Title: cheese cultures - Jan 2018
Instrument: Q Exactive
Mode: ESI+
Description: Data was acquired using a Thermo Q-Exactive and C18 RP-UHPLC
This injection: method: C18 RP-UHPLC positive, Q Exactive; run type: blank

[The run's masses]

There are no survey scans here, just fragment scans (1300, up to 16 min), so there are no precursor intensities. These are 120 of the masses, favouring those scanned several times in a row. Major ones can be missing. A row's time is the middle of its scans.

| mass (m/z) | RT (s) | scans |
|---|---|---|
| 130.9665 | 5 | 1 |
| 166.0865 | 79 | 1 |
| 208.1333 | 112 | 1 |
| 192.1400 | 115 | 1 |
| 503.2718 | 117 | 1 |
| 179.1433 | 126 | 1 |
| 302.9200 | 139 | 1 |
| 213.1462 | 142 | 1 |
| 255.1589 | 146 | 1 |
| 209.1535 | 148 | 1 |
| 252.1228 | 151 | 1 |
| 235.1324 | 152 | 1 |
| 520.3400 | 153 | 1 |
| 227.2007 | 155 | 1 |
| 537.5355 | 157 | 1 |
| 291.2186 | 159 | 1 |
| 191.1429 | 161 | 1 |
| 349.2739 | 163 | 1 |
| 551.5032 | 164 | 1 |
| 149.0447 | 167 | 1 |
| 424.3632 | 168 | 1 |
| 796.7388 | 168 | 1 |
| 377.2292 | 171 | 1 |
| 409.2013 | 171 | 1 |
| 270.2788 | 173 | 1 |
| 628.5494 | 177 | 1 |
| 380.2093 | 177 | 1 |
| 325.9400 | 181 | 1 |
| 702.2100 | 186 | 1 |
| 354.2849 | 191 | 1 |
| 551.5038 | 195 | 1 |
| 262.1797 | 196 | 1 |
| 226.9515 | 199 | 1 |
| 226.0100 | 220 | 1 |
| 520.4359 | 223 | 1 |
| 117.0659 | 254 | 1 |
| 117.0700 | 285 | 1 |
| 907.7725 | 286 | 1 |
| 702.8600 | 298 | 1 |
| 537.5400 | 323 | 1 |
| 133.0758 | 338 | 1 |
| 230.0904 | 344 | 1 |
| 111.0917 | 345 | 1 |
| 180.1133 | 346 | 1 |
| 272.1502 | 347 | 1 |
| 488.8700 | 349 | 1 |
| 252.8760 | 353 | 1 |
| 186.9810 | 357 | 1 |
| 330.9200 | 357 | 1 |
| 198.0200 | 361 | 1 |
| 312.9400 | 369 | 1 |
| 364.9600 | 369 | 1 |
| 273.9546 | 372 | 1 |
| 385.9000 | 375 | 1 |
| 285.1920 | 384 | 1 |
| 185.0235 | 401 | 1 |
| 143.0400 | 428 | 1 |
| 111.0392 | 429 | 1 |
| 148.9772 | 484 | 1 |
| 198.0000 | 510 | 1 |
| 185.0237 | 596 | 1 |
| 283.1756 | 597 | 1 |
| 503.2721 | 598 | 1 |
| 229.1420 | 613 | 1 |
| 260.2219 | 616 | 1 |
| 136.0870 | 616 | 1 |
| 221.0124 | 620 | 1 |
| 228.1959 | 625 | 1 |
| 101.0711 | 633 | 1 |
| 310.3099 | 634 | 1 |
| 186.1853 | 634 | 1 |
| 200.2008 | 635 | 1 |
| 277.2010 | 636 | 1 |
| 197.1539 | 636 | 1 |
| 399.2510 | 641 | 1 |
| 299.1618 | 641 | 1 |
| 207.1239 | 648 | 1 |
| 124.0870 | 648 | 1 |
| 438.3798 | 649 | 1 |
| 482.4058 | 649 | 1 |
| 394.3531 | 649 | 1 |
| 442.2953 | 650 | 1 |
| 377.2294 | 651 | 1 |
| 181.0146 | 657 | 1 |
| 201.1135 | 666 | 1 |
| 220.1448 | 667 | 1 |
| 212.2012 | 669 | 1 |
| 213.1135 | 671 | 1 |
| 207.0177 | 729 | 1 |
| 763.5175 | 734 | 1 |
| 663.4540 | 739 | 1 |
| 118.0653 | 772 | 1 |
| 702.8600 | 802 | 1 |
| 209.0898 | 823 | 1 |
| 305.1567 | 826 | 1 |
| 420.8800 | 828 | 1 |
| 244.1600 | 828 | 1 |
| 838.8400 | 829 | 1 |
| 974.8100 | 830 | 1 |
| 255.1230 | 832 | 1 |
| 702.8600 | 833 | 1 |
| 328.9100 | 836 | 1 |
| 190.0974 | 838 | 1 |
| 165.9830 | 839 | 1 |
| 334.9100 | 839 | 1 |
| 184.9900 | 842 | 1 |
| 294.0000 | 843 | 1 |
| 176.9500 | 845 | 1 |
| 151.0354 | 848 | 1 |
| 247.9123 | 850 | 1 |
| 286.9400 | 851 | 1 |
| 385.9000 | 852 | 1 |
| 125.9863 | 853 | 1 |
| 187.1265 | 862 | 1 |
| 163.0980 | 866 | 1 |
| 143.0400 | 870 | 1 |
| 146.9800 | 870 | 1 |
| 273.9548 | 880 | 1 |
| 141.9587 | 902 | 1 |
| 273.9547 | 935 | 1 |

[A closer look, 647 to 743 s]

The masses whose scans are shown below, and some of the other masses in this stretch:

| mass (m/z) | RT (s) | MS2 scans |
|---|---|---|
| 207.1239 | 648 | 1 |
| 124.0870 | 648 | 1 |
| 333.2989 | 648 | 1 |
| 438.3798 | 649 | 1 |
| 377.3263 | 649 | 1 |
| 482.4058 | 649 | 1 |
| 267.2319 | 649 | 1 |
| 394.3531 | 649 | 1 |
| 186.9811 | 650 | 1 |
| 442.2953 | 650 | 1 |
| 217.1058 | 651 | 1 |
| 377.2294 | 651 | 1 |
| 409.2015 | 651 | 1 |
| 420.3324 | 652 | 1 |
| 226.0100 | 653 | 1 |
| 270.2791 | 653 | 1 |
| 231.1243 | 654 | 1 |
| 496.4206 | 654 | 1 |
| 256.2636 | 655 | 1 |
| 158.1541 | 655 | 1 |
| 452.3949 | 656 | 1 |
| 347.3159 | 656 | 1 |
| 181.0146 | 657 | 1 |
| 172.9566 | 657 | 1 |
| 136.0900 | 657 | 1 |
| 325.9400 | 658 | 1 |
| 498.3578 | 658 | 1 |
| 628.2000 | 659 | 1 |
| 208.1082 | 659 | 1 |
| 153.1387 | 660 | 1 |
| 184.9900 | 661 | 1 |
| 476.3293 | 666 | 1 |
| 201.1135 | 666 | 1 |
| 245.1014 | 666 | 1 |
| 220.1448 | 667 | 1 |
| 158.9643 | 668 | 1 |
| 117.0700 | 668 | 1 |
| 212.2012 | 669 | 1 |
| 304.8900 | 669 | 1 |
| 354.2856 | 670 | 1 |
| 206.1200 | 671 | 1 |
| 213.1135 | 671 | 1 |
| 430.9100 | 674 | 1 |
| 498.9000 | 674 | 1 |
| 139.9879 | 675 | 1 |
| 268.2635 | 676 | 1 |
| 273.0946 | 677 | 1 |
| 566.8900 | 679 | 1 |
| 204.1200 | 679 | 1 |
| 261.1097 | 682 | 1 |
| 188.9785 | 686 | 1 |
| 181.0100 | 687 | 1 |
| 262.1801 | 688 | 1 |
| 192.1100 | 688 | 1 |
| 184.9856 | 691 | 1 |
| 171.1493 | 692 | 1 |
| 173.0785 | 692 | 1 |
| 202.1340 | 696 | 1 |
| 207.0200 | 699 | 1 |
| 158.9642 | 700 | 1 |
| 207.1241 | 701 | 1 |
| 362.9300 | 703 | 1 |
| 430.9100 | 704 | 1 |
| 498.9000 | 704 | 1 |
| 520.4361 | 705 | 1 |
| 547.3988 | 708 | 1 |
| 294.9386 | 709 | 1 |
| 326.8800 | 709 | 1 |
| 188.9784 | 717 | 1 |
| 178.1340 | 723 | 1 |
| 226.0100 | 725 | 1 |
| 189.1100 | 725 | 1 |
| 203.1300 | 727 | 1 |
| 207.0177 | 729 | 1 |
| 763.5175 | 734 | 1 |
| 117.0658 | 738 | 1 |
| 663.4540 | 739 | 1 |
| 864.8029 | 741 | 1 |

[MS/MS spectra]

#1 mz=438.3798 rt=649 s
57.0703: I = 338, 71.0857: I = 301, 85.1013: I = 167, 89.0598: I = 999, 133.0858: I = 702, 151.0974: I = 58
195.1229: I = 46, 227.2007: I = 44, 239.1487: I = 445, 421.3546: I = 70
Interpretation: Ion C23H52NO6+, likely [M+NH4]+ of C23H48O6; structure open. Confidence 0.91. Class: Organooxygen compounds.
Peak assignments: 239.1487 = C10H23O6+; 227.2007 = C14H27O2+; 195.1229 = C8H19O5+; 151.0974 = C6H15O4+; 85.1013 = C6H13+; 71.0857 = C5H11+; 57.0703 = C4H9+

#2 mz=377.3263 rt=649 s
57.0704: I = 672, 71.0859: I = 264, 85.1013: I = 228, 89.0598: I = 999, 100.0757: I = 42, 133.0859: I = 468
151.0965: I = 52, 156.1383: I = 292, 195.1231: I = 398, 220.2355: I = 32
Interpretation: Tentatively 2-[2-[2-(2-tridecoxyethoxy)ethoxy]ethoxy]ethanol, CCCCCCCCCCCCCOCCOCCOCCOCCO or a related isomer (C21H44O5, [M+H]+). Confidence 0.52. Class: Organooxygen compounds.
Peak assignments: 195.1231 = C8H19O5+; 151.0965 = C6H15O4+; 85.1013 = C6H13+; 71.0859 = C5H11+; 57.0704 = C4H9+
Structure candidates for C21H44O5 [M+H]+, most likely first: 2-[2-[2-(2-tridecoxyethoxy)ethoxy]ethoxy]ethanol, CCCCCCCCCCCCCOCCOCCOCCOCCO: 35%; none of these: 65%

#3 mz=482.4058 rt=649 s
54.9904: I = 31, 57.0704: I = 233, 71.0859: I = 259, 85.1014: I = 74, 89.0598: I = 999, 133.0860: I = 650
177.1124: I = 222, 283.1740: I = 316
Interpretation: Ion C25H56NO7+, likely [M+NH4]+ of C25H52O7; structure open. Confidence 0.91. Class: Organooxygen compounds.
Peak assignments: 283.1740 = C12H27O7+; 85.1014 = C6H13+; 71.0859 = C5H11+; 57.0704 = C4H9+
Structure candidates for C25H52O7 [M+NH4]+, most likely first: CCCCCCCCCCCCCOCCOCCOCCOCCOCCOCCO: 28%; CCCCCCCCCCCC(C)OCCOCCOCCOCCOCCOCCO (in silico): 6%; none of these: 66%

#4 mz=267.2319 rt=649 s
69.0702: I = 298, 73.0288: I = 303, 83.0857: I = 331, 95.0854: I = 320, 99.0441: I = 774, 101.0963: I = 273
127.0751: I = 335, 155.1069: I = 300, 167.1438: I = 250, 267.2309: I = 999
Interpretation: The ion is C17H31O2+. Confidence 0.99.
Peak assignments: 267.2309 = C17H31O2+ (precursor); 167.1438 = C11H19O+; 155.1069 = C9H15O2+; 127.0751 = C7H11O2+; 101.0963 = C6H13O+; 99.0441 = C5H7O2+; 95.0854 = C7H11+; 83.0857 = C6H11+; 73.0288 = C3H5O2+; 69.0702 = C5H9+

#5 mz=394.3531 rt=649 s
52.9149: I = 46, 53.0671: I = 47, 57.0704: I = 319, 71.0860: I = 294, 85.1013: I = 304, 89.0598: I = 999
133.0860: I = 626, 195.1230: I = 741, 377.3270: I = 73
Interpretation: Elutes with scan 2, and the two masses fit one molecule, C21H44O5, as [M+H]+ there and [M+NH4]+ here. That would make the ion C21H48NO5+.
Peak assignments: 377.3270 = C21H45O5+ (loss of NH3); 195.1230 = C8H19O5+; 85.1013 = C6H13+; 71.0860 = C5H11+; 57.0704 = C4H9+

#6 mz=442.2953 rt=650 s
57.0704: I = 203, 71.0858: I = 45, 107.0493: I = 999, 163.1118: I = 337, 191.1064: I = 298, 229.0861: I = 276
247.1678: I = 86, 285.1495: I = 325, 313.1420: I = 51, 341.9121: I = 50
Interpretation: Ion C27H40NO4+, likely [M+NH4]+ of C27H36O4; structure open. Confidence 0.96. Class: Benzene and substituted derivatives.
Peak assignments: 313.1420 = C19H21O4+; 285.1495 = C18H21O3+; 229.0861 = C14H13O3+; 191.1064 = C12H15O2+; 163.1118 = C11H15O+; 107.0493 = C7H7O+; 71.0858 = C5H11+; 57.0704 = C4H9+

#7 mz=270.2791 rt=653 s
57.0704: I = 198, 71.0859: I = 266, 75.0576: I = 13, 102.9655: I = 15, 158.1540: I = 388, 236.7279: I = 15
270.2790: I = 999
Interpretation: Ion C17H36NO+, likely [M+H]+ of C17H35NO; structure open. Confidence 0.97.
Peak assignments: 270.2790 = C17H36NO+ (precursor); 158.1540 = C9H20NO+; 71.0859 = C5H11+; 57.0704 = C4H9+
Structure candidates for C17H35NO [M+H]+, most likely first: N,N-bis(2-ethylhexyl)formamide, CCCCC(CC)CN(C=O)CC(CC)CCCC: 16%; N,N-dioctylformamide, CCCCCCCCN(C=O)CCCCCCCC: 6%; N-octylnonanamide, CCCCCCCCNC(=O)CCCCCCCC: 4%; none of these: 74%

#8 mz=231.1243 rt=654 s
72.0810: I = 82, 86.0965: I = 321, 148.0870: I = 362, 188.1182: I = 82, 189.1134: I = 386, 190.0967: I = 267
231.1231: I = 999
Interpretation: The ion is C12H15N4O+. Confidence 0.93.
Peak assignments: 231.1231 = C12H15N4O+ (precursor); 190.0967 = C10H12N3O+ (loss of C2H3N); 189.1134 = C10H13N4+ (loss of C2H2O); 188.1182 = C11H14N3+ (loss of HNCO); 148.0870 = C8H10N3+ (loss of C4H5NO); 72.0810 = C4H10N+

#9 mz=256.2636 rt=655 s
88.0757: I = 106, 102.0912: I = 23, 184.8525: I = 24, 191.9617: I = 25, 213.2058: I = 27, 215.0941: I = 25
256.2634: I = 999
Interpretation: Ion C16H34NO+, likely [M+H]+ of C16H33NO; structure open. Confidence 0.96.
Peak assignments: 256.2634 = C16H34NO+ (precursor); 102.0912 = C5H12NO+; 88.0757 = C4H10NO+

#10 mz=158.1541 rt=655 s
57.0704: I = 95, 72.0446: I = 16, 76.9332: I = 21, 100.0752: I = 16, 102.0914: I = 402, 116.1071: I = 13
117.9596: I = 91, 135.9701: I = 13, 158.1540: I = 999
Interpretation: Ion C9H20NO+, likely [M+H]+ of C9H19NO; structure open. Confidence 0.95.
Peak assignments: 158.1540 = C9H20NO+ (precursor); 102.0914 = C5H12NO+ (loss of C4H8); 57.0704 = C4H9+

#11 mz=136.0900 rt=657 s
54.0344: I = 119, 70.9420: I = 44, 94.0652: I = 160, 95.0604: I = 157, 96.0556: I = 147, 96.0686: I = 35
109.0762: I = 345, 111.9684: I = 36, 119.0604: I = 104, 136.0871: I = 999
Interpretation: No annotation.

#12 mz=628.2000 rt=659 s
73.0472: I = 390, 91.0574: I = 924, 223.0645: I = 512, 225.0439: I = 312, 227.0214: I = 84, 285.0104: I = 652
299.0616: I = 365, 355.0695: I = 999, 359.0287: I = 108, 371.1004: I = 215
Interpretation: Reads as siloxane background ion. Confidence 0.95.

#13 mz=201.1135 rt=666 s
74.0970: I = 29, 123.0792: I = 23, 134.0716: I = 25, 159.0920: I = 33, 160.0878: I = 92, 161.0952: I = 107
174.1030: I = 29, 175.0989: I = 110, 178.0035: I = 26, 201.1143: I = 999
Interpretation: The ion is C11H13N4+. Confidence 0.93.
Peak assignments: 201.1143 = C11H13N4+ (precursor); 174.1030 = C10H12N3+ (loss of HCN); 161.0952 = C9H11N3+•; 160.0878 = C9H10N3+ (loss of C2H3N); 159.0920 = C10H11N2+ (loss of CH2N2); 134.0716 = C7H8N3+ (loss of C4H5N); 123.0792 = C6H9N3+•

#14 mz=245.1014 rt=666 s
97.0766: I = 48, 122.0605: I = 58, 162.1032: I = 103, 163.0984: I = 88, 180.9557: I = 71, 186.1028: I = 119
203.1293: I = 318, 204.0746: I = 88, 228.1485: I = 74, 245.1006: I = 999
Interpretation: By mass alone: 122.0605 C7H8NO+, 97.0766 C5H9N2+.

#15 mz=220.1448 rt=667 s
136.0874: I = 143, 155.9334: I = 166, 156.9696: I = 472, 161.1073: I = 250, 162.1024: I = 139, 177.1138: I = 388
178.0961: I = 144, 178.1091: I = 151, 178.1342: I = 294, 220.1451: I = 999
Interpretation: Ion formula probably C12H18N3O+. This spectrum alone may not be enough to confirm it. Confidence 0.62.
Peak assignments: 220.1451 = C12H18N3O+ (precursor); 178.1342 = C10H16N3+ (loss of C2H2O); 162.1024 = C9H12N3+ (loss of C3H6O); 161.1073 = C10H13N2+ (loss of C2H5NO); 136.0874 = C7H10N3+ (loss of C5H8O)

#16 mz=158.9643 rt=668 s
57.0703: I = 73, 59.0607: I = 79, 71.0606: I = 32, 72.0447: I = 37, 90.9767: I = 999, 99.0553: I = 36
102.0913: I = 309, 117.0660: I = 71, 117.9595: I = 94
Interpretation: Not annotated.

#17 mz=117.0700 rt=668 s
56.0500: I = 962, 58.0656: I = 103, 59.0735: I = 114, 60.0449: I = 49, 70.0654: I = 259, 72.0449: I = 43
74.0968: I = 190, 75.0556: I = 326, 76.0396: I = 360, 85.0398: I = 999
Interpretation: Unknown.

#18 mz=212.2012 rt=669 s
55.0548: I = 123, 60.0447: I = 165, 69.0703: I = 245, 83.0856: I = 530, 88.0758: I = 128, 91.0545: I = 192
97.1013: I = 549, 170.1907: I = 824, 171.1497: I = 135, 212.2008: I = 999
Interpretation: The ion is C13H26NO+. Confidence 1.00.
Peak assignments: 212.2008 = C13H26NO+ (precursor); 170.1907 = C11H24N+ (loss of C2H2O); 97.1013 = C7H13+; 91.0545 = C7H7+; 88.0758 = C4H10NO+; 83.0856 = C6H11+; 69.0703 = C5H9+; 60.0447 = C2H6NO+; 55.0548 = C4H7+

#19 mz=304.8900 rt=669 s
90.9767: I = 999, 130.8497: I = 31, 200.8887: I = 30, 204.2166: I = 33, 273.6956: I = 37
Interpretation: Reads as inorganic or metal-containing ion. Confidence 0.65.

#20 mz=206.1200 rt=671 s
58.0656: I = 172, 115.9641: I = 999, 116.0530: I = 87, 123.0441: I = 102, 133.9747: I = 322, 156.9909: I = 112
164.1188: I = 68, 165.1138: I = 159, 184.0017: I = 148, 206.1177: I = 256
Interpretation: By mass alone: 58.0656 C3H8N+.

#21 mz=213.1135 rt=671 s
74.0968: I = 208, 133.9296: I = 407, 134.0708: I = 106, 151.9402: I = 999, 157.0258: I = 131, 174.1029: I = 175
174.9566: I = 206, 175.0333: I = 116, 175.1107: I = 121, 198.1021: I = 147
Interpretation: Ion formula probably C12H13N4+. Another ion of the same compound would help confirm this. Much of the strong signal is not assigned to this ion.

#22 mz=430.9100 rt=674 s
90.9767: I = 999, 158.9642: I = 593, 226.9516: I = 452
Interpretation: Reads as salt cluster ion. Confidence 0.80.

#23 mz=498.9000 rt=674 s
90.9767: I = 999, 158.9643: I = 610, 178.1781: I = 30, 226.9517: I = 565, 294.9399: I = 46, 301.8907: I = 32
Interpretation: Reads as salt cluster ion. Confidence 0.96.

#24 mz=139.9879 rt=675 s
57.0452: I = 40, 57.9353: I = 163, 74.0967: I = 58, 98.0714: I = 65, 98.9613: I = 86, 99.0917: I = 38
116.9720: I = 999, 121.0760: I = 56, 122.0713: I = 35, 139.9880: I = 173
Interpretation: Reads as nickel adduct ion (NiC4H6N2+). Confidence 0.60.

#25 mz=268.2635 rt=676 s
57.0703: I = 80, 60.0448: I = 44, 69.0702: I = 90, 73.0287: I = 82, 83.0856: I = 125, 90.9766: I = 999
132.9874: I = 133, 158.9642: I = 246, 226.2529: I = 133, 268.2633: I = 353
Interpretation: Ion formula probably C17H34NO+. This spectrum alone may not be enough to confirm it. Much of the strong signal is not assigned to this ion.

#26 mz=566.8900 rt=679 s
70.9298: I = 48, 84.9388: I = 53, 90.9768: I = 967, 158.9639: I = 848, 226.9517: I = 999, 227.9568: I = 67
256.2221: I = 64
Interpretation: Reads as salt cluster ion. Confidence 0.80.

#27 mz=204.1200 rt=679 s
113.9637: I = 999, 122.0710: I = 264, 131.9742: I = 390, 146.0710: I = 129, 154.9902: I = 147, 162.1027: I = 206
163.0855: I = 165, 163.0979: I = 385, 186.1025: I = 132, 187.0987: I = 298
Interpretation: By mass alone: 122.0710 C6H8N3+.

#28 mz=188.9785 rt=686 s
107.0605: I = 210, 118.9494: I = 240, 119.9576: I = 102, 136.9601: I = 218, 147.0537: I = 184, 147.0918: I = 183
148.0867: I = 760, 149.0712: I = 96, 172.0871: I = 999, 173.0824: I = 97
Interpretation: Not annotated.

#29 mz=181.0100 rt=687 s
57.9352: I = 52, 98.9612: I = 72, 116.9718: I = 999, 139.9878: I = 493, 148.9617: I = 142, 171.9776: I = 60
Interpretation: Reads as inorganic or metal-containing ion. Confidence 0.80.

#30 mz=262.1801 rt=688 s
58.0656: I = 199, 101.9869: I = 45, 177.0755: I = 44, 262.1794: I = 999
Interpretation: The ion is C16H24NO2+. Confidence 0.95.
Peak assignments: 262.1794 = C16H24NO2+ (precursor); 58.0656 = C3H8N+

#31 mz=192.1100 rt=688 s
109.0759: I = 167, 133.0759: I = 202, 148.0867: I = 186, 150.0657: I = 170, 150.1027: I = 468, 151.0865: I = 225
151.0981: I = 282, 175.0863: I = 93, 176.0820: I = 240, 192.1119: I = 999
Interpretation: By mass alone: 150.1027 C8H12N3+, 148.0867 C8H10N3+, 109.0759 C6H9N2+.

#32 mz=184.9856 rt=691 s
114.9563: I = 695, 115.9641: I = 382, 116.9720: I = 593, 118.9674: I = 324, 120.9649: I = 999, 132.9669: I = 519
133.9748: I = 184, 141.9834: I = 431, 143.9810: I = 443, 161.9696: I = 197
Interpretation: Reads as inorganic or metal-containing ion. Confidence 0.80.

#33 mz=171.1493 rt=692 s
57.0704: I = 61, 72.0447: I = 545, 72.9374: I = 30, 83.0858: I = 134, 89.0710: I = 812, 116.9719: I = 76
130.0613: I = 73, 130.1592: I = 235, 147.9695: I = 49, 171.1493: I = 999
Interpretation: Tentatively 3-Cyclohexyl-1,1-dimethylurea, CN(C)C(=O)NC1CCCCC1 or a related isomer (C9H18N2O, [M+H]+). Confidence 0.50.
Peak assignments: 171.1493 = C9H19N2O+ (precursor); 89.0710 = C3H9N2O+ (loss of C6H10); 83.0858 = C6H11+ (loss of C3H8N2O); 72.0447 = C3H6NO+ (loss of C6H13N); 57.0704 = C4H9+
Structure candidates for C9H18N2O [M+H]+, most likely first: 3-Cyclohexyl-1,1-dimethylurea, CN(C)C(=O)NC1CCCCC1: 27%; none of these: 73%

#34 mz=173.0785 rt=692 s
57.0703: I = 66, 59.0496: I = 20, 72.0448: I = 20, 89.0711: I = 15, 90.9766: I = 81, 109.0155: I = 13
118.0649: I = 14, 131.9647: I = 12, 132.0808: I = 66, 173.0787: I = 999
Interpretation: Ion formula probably C6H14NaO4+.

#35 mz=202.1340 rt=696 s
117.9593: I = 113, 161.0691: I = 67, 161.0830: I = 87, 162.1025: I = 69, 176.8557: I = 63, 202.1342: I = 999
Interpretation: Ion formula probably C12H16N3+.

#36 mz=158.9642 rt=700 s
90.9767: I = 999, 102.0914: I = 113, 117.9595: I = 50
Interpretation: Reads as salt cluster ion. Confidence 0.80.

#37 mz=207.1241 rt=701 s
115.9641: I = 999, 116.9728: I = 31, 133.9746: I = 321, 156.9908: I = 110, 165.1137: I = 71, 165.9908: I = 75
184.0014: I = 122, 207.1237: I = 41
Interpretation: The ion is C10H15N4O+. Another ion of the same compound would help confirm this. Much of the strong signal is not assigned to this ion.

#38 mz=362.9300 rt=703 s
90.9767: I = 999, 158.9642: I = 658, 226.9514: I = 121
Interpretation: Reads as salt cluster ion. Confidence 0.97.

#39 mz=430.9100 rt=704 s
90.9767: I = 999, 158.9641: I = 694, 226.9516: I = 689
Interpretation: Reads as salt cluster ion. Confidence 0.80.

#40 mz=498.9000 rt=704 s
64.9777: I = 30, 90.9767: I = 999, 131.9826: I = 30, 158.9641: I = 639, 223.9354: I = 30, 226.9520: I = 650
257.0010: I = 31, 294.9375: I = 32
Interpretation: Reads as salt cluster ion. Confidence 0.96.

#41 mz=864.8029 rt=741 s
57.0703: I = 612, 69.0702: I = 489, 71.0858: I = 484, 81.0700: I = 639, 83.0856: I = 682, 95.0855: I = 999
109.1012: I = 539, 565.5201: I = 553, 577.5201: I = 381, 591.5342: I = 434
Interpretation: Level 3: TG 51:1 | C54H102O6 | [M+NH4]+.
Peak assignments: 591.5342 = C38H71O4+; 577.5201 = C37H69O4+; 565.5201 = C36H69O4+; 109.1012 = C8H13+; 95.0855 = C7H11+; 83.0856 = C6H11+; 81.0700 = C6H9+; 71.0858 = C5H11+; 69.0702 = C5H9+; 57.0703 = C4H9+

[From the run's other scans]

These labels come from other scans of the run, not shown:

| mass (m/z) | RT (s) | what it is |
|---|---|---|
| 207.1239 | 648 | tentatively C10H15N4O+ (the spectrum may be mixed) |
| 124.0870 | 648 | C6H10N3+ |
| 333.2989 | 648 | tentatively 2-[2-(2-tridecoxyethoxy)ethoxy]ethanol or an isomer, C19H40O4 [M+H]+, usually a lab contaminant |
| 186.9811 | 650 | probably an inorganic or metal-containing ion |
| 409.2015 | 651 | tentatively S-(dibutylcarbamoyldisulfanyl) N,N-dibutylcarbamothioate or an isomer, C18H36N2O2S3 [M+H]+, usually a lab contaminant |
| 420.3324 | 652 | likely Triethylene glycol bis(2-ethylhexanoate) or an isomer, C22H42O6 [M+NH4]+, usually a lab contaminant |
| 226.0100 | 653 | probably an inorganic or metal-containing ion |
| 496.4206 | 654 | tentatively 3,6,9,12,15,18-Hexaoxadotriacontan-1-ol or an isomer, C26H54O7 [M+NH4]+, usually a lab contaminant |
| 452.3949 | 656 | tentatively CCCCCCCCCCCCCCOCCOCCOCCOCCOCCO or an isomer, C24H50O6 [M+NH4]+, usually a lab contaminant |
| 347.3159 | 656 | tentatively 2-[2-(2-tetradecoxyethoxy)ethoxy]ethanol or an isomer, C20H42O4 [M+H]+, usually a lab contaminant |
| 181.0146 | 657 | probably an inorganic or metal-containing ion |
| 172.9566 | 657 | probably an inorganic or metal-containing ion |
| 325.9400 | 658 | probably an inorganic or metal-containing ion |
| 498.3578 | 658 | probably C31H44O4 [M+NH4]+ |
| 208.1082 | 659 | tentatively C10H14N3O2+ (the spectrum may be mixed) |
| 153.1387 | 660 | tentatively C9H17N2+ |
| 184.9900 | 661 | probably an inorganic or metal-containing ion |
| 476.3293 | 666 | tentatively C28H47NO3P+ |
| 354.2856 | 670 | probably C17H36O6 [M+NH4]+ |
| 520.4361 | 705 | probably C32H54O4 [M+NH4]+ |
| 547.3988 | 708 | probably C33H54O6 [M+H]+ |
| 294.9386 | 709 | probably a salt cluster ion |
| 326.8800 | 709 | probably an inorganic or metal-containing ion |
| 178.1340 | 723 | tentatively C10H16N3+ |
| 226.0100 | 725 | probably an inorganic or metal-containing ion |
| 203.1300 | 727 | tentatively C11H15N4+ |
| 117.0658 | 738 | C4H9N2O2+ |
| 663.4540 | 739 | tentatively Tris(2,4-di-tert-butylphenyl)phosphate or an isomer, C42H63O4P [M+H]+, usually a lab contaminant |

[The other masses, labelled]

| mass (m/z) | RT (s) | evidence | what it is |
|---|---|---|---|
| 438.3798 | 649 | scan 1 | probably C23H48O6 [M+NH4]+ |
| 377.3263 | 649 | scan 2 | tentatively 2-[2-[2-(2-tridecoxyethoxy)ethoxy]ethoxy]ethanol or an isomer, C21H44O5 [M+H]+, usually a lab contaminant |
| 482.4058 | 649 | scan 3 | probably C25H52O7 [M+NH4]+ |
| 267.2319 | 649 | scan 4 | C17H31O2+ |
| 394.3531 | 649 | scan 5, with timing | probably [M+NH4]+ of the molecule that gives 377.3263 (C21H44O5), usually a lab contaminant |
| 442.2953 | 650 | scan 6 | probably C27H36O4 [M+NH4]+ |
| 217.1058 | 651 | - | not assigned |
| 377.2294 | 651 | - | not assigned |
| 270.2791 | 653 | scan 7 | probably C17H35NO [M+H]+ |
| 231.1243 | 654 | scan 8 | C12H15N4O+ |
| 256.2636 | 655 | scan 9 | probably C16H33NO [M+H]+ |
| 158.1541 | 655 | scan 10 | probably C9H19NO [M+H]+ |
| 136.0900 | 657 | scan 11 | not assigned |
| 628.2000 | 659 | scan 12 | probably a siloxane background ion |
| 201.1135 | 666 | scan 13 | C11H13N4+ |
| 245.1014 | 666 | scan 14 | not assigned |
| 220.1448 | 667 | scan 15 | tentatively C12H18N3O+ |
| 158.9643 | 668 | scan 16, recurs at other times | not assigned (perhaps background, or a peak's tail) |
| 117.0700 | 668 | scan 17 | not assigned |
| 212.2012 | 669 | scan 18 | C13H26NO+ |
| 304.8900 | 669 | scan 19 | probably an inorganic or metal-containing ion |
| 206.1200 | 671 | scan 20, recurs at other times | not assigned (perhaps background, or a peak's tail) |
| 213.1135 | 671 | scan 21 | tentatively C12H13N4+ (the spectrum may be mixed) |
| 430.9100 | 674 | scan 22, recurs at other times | probably a salt cluster ion (perhaps background, or a peak's tail) |
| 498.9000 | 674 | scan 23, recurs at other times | probably a salt cluster ion (perhaps background, or a peak's tail) |
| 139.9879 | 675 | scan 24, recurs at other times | probably a nickel adduct ion (perhaps background, or a peak's tail) |
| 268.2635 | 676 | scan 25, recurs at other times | tentatively C17H34NO+ (the spectrum may be mixed) (perhaps background, or a peak's tail) |
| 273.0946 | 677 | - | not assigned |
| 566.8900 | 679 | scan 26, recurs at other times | probably a salt cluster ion (perhaps background, or a peak's tail) |
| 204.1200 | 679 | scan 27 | not assigned |
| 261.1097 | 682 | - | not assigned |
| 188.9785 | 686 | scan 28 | not assigned |
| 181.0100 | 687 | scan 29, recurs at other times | probably an inorganic or metal-containing ion (perhaps background, or a peak's tail) |
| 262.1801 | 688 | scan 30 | C16H24NO2+ |
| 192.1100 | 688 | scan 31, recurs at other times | not assigned (perhaps background, or a peak's tail) |
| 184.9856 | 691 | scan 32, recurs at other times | probably an inorganic or metal-containing ion (perhaps background, or a peak's tail) |
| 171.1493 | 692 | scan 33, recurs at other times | tentatively 3-Cyclohexyl-1,1-dimethylurea or an isomer, C9H18N2O [M+H]+ (perhaps background, or a peak's tail) |
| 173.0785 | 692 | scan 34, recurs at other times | tentatively C6H14NaO4+ (perhaps background, or a peak's tail) |
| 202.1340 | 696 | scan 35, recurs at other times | tentatively C12H16N3+ (perhaps background, or a peak's tail) |
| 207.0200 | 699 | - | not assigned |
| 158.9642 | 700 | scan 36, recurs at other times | probably a salt cluster ion (perhaps background, or a peak's tail) |
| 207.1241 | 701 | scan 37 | probably C10H15N4O+ (the spectrum may be mixed) |
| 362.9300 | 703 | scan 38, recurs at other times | probably a salt cluster ion (perhaps background, or a peak's tail) |
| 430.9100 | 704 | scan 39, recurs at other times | probably a salt cluster ion (perhaps background, or a peak's tail) |
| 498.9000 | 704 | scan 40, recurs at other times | probably a salt cluster ion (perhaps background, or a peak's tail) |
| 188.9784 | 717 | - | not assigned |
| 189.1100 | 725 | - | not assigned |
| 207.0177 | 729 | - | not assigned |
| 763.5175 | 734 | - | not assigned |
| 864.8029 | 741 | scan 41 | TG 51:1, C54H102O6 [M+NH4]+ |

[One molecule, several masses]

- At 649 s, 2 masses probably come from one molecule, tentatively 2-[2-[2-(2-tridecoxyethoxy)ethoxy]ethoxy]ethanol or an isomer (C21H44O5), usually a lab contaminant: 377.3263 [M+H]+ and 394.3531 [M+NH4]+.